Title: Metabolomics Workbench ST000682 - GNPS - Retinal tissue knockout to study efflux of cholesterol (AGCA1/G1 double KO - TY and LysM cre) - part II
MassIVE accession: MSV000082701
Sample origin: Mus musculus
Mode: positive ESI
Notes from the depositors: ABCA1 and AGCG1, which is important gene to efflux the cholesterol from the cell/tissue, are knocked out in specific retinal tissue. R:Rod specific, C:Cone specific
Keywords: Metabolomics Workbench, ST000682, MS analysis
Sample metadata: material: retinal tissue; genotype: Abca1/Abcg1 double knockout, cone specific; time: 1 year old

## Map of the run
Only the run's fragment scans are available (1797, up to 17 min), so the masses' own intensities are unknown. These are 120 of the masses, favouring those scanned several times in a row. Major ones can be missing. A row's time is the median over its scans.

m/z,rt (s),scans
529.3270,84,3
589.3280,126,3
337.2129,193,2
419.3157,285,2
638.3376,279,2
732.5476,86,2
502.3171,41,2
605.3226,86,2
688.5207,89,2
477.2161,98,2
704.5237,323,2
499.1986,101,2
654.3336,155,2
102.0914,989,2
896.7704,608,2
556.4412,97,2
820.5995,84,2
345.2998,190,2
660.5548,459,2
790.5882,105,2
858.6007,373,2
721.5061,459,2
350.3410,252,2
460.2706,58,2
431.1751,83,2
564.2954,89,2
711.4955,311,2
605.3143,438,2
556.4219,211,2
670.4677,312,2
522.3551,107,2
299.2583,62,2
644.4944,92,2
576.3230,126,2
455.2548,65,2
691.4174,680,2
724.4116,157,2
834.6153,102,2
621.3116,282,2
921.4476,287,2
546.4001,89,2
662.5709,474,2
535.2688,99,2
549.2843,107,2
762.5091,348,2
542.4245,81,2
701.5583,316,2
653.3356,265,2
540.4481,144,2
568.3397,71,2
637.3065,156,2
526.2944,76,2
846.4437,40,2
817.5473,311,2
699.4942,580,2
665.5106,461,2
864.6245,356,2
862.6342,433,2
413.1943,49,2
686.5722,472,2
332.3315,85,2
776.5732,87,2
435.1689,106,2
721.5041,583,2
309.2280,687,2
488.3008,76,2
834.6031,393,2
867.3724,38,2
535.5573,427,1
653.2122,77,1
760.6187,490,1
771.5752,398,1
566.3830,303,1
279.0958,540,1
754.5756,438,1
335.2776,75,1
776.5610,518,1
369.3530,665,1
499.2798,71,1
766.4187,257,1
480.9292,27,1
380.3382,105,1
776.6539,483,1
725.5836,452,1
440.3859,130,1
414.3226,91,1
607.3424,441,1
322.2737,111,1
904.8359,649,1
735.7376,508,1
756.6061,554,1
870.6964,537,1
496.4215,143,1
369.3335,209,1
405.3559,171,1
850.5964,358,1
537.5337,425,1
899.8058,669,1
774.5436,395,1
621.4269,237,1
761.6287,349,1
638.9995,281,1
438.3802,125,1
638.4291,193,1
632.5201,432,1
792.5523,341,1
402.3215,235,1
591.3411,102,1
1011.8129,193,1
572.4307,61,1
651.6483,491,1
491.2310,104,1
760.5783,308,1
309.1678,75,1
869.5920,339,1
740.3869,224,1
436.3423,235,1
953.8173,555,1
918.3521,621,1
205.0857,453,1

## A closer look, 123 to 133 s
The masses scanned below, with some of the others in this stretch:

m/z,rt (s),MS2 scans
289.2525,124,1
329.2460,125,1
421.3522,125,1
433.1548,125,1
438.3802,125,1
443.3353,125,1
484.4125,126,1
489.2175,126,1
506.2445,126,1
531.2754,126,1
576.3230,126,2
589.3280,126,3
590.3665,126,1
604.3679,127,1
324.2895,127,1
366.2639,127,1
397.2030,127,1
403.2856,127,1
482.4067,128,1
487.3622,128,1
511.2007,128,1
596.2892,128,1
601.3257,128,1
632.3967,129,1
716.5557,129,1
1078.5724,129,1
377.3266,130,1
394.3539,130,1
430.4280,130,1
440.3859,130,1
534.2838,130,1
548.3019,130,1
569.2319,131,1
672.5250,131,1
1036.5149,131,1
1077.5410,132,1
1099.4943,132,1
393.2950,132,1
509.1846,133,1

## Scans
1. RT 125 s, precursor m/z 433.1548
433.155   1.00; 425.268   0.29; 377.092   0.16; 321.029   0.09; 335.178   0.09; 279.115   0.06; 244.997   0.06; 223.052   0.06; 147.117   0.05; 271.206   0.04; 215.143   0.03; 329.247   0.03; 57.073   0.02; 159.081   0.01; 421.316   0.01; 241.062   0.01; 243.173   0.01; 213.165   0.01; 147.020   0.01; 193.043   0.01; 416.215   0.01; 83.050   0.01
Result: Losses from the precursor: C4H8 to 377.092, H3PO4 to 335.178. Low-mass fragments fit 147.117 C11H15+. Formula: undetermined. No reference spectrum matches.

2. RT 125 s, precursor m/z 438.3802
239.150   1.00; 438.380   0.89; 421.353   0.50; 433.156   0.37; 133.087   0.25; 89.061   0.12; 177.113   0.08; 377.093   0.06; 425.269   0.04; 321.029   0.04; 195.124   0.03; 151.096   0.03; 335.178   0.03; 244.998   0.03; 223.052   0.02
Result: Ion C23H52NO6+, likely [M+NH4]+ of C23H48O6; structure open. Class: Organooxygen compounds.
Peak assignments: 239.150 C10H23O6+; 421.353 C23H49O6+ (loss of NH3); 438.380 C23H52NO6+ (precursor)
Possible structures for C23H48O6 [M+NH4]+ (probability): 2-[2-[2-[2-(2-tridecoxyethoxy)ethoxy]ethoxy]ethoxy]ethanol, CCCCCCCCCCCCCOCCOCCOCCOCCOCCO 16%; CCCCCCCCCCCC(C)OCCOCCOCCOCCOCCO (in silico) 6%; something else 78%

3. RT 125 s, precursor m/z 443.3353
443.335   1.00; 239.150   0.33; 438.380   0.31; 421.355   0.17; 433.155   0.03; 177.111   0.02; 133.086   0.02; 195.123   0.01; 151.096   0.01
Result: Appears at about the same time as scan 2, and together they fit one molecule, C23H48O6, as [M+NH4]+ there and [M+Na]+ here. So this ion is probably C23H48NaO6+.

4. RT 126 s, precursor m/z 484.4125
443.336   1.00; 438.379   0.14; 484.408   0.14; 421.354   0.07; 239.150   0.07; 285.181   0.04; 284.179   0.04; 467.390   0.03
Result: Ion formula probably C25H56NO7+. What was isolated is the M+2 isotope of that ion.

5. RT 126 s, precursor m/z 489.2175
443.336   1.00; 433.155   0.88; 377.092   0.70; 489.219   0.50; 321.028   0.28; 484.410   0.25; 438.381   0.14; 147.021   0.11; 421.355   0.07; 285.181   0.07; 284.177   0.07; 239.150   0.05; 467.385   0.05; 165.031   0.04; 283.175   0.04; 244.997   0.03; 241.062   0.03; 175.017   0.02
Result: Ion formula probably C23H39O7P2+. This ion alone may not settle the call.
Peak assignments: 147.021 C5H8O3P+; 321.028 C11H15O7P2+; 377.092 C15H23O7P2+; 433.155 C19H31O7P2+ (loss of C4H8); 489.219 C23H39O7P2+ (precursor)

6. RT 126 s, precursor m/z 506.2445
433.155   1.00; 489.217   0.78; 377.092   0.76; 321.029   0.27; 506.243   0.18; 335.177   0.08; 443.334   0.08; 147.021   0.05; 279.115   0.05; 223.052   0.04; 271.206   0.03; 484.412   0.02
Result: Ion C23H42NO7P2+, likely [M+NH4]+ of C23H38O7P2; structure open.
Peak assignments: 147.021 C5H8O3P+; 279.115 C15H20O3P+; 321.029 C11H15O7P2+; 335.177 C19H28O3P+; 377.092 C15H23O7P2+; 433.155 C19H31O7P2+ (loss of C4H11N); 489.217 C23H39O7P2+ (loss of NH3); 506.243 C23H42NO7P2+ (precursor)
Possible structures for C23H38O7P2 [M+NH4]+ (probability): CC(C)(C)c1cc(C(C)(C)C)c(OP2OCC3(CO2)COP(=O)(O)OC3)c(C(C)(C)C)c1 (in silico) 18%; something else 82%

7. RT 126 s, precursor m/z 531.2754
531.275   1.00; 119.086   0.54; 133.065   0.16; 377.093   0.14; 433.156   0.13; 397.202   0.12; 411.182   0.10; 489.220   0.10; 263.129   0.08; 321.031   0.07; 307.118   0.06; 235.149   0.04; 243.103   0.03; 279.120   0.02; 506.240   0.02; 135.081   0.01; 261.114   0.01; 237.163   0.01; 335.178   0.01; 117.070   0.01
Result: Low-mass fragments fit 119.086 C9H11+. Candidate ion formulas, none certain: C33H39O6+ 0.26. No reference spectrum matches.

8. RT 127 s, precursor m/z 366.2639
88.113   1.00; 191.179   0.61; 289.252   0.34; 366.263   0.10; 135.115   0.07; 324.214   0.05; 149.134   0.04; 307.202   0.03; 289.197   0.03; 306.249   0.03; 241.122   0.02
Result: Candidate ion formulas, none certain: C21H36NO4+ 0.88. If C21H36NO4+: peaks explained: 289.252 C20H33O+, 191.179 C14H23+, 88.113 C5H14N+. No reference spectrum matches.

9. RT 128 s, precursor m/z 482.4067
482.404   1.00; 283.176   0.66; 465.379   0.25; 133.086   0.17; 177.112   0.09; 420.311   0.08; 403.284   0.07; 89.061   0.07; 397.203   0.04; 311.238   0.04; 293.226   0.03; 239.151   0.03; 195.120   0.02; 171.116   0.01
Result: Ion C25H56NO7+, likely [M+NH4]+ of C25H52O7; structure open. Class: Organooxygen compounds.
Peak assignments: 283.176 C12H27O7+; 465.379 C25H53O7+ (loss of NH3); 482.404 C25H56NO7+ (precursor)
Possible structures for C25H52O7 [M+NH4]+ (probability): CCCCCCCCCCCCCOCCOCCOCCOCCOCCOCCO 22%; CCCCCCCCCCCC(C)OCCOCCOCCOCCOCCOCCO (in silico) 10%; something else 68%

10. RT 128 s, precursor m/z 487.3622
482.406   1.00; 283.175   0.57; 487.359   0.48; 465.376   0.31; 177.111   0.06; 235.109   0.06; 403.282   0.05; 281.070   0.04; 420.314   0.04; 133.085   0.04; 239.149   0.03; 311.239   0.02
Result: Appears at about the same time as scan 9, and the two masses fit one molecule, C25H52O7, as [M+NH4]+ there and [M+Na]+ here. The ion is then C25H52NaO7+.

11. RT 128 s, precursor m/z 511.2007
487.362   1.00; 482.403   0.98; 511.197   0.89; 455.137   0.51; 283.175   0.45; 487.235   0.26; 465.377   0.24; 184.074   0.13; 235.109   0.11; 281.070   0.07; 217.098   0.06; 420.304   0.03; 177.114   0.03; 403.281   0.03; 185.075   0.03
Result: Comes out with scan 6, and together they fit one molecule, C23H38O7P2, as [M+NH4]+ there and [M+Na]+ here. That would make the ion C23H38NaO7P2+.

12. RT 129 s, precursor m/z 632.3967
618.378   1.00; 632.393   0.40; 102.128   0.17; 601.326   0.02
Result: Low-mass fragments fit 102.128 C6H16N+. Candidate ion formulas, none certain: C39H54NO6+ 0.21. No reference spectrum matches.

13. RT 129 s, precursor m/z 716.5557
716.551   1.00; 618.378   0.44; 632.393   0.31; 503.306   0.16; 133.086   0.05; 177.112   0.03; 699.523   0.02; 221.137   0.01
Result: Ion C36H78NO12+, likely [M+NH4]+ of C36H74O12; structure open.

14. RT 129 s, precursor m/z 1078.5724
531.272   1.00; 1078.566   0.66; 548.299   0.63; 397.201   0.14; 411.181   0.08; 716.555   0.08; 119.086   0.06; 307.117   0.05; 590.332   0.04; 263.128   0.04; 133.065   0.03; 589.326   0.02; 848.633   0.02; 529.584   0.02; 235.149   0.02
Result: Ion formula probably C66H80NO12+. This ion alone may not settle the call. Much of the strong signal is not assigned to this ion.

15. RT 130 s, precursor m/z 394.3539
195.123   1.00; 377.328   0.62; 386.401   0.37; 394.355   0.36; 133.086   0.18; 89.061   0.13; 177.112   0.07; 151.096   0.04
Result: Ion C21H48NO5+, likely [M+NH4]+ of C21H44O5; structure open. Class: Organooxygen compounds.
Peak assignments: 151.096 C6H15O4+; 195.123 C8H19O5+; 377.328 C21H45O5+ (loss of NH3); 394.355 C21H48NO5+ (precursor)
Possible structures for C21H44O5 [M+NH4]+ (probability): 2-[2-[2-(2-tridecoxyethoxy)ethoxy]ethoxy]ethanol, CCCCCCCCCCCCCOCCOCCOCCOCCO 26%; 2-[2-[2-[2-(11-methyldodecoxy)ethoxy]ethoxy]ethoxy]ethanol, CC(C)CCCCCCCCCCOCCOCCOCCOCCO 3%; something else 71%

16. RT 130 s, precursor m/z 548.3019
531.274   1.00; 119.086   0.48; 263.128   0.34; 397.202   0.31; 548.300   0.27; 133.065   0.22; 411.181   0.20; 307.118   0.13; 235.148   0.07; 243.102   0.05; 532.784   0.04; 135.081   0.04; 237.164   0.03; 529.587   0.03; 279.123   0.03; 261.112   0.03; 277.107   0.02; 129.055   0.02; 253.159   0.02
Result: Ion C33H42NO6+, likely [M+NH4]+ of C33H38O6; structure open.
Peak assignments: 119.086 C9H11+; 133.065 C9H9O+; 235.148 C18H19+; 243.102 C15H15O3+; 263.128 C15H19O4+; 307.118 C16H19O6+; 397.202 C24H29O5+; 411.181 C24H27O6+; 531.274 C33H39O6+ (loss of NH3); 548.300 C33H42NO6+ (precursor)

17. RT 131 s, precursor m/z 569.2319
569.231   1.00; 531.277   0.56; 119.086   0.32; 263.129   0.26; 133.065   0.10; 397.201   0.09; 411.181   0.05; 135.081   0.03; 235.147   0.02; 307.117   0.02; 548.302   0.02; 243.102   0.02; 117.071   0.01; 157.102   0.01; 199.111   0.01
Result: Comes out with scan 16, and together they fit one molecule, C33H38O6, as [M+NH4]+ there and [M+K]+ here. That would make the ion C33H38KO6+.
Peak assignments: 119.086 C9H11+; 133.065 C9H9O+; 135.081 C9H11O+; 263.129 C15H19O4+; 411.181 C24H27O6+; 569.231 C33H38KO6+ (precursor)

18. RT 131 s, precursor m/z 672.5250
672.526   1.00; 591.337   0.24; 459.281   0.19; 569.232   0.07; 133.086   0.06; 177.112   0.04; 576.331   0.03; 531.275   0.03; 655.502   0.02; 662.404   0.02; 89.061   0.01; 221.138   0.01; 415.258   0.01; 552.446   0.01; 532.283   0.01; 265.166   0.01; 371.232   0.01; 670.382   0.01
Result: Ion formula probably C34H74NO11+.

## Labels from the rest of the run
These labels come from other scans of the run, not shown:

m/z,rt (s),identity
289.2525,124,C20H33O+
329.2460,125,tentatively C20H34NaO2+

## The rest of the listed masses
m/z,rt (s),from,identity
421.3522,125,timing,"probably [M+H]+ of the molecule that gives 438.3802 (C23H48O6), in a PEG-type series, so probably a contaminant"
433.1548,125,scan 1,unassigned
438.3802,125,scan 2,"probably C23H48O6 [M+NH4]+, in a PEG-type series, so probably a contaminant"
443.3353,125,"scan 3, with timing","probably [M+Na]+ of the molecule that gives 438.3802 (C23H48O6), in a PEG-type series, so probably a contaminant"
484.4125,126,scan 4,perhaps an isotope peak of C25H56NO7+
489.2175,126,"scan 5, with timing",probably [M+H]+ of the molecule that gives 506.2445 (C23H38O7P2)
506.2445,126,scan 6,probably C23H38O7P2 [M+NH4]+
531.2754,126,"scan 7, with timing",probably [M+H]+ of the molecule that gives 548.3019 (C33H38O6)
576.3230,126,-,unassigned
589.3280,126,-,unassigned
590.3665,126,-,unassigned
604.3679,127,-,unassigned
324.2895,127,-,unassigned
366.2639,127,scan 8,unassigned
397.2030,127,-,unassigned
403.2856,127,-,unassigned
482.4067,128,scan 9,"probably C25H52O7 [M+NH4]+, in a PEG-type series, so probably a contaminant"
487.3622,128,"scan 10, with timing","probably [M+Na]+ of the molecule that gives 482.4067 (C25H52O7), in a PEG-type series, so probably a contaminant"
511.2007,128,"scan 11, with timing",probably [M+Na]+ of the molecule that gives 506.2445 (C23H38O7P2)
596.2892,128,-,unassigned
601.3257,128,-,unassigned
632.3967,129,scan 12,unassigned
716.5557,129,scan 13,probably C36H74O12 [M+NH4]+
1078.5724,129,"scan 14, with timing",probably [2M+NH4]+ of the molecule that gives 548.3019 (C33H38O6)
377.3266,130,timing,"probably [M+H]+ of the molecule that gives 394.3539 (C21H44O5), in a PEG-type series, so probably a contaminant"
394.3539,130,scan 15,"probably C21H44O5 [M+NH4]+, in a PEG-type series, so probably a contaminant"
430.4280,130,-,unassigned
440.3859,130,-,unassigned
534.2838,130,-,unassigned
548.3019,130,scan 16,probably C33H38O6 [M+NH4]+
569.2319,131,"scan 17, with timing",probably [M+K]+ of the molecule that gives 548.3019 (C33H38O6)
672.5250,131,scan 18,tentatively C34H74NO11+
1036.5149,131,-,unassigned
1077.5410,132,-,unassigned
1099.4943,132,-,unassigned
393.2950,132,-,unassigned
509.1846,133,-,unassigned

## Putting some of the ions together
- At 125 s, 3 masses probably come from one molecule, C23H48O6, in a PEG-type series, so probably a contaminant: 438.3802 [M+NH4]+, 421.3522 [M+H]+ and 443.3353 [M+Na]+.
- At 126 s, 3 masses probably come from one molecule, C23H38O7P2: 506.2445 [M+NH4]+, 489.2175 [M+H]+ and 511.2007 [M+Na]+.
- At 128 s, 2 masses probably come from one molecule, C25H52O7, in a PEG-type series, so probably a contaminant: 482.4067 [M+NH4]+ and 487.3622 [M+Na]+.
- At 130 s, 2 masses probably come from one molecule, C21H44O5, in a PEG-type series, so probably a contaminant: 394.3539 [M+NH4]+ and 377.3266 [M+H]+.
- At 130 s, 4 masses probably come from one molecule, C33H38O6: 548.3019 [M+NH4]+, 531.2754 [M+H]+, 569.2319 [M+K]+ and 1078.5724 [2M+NH4]+.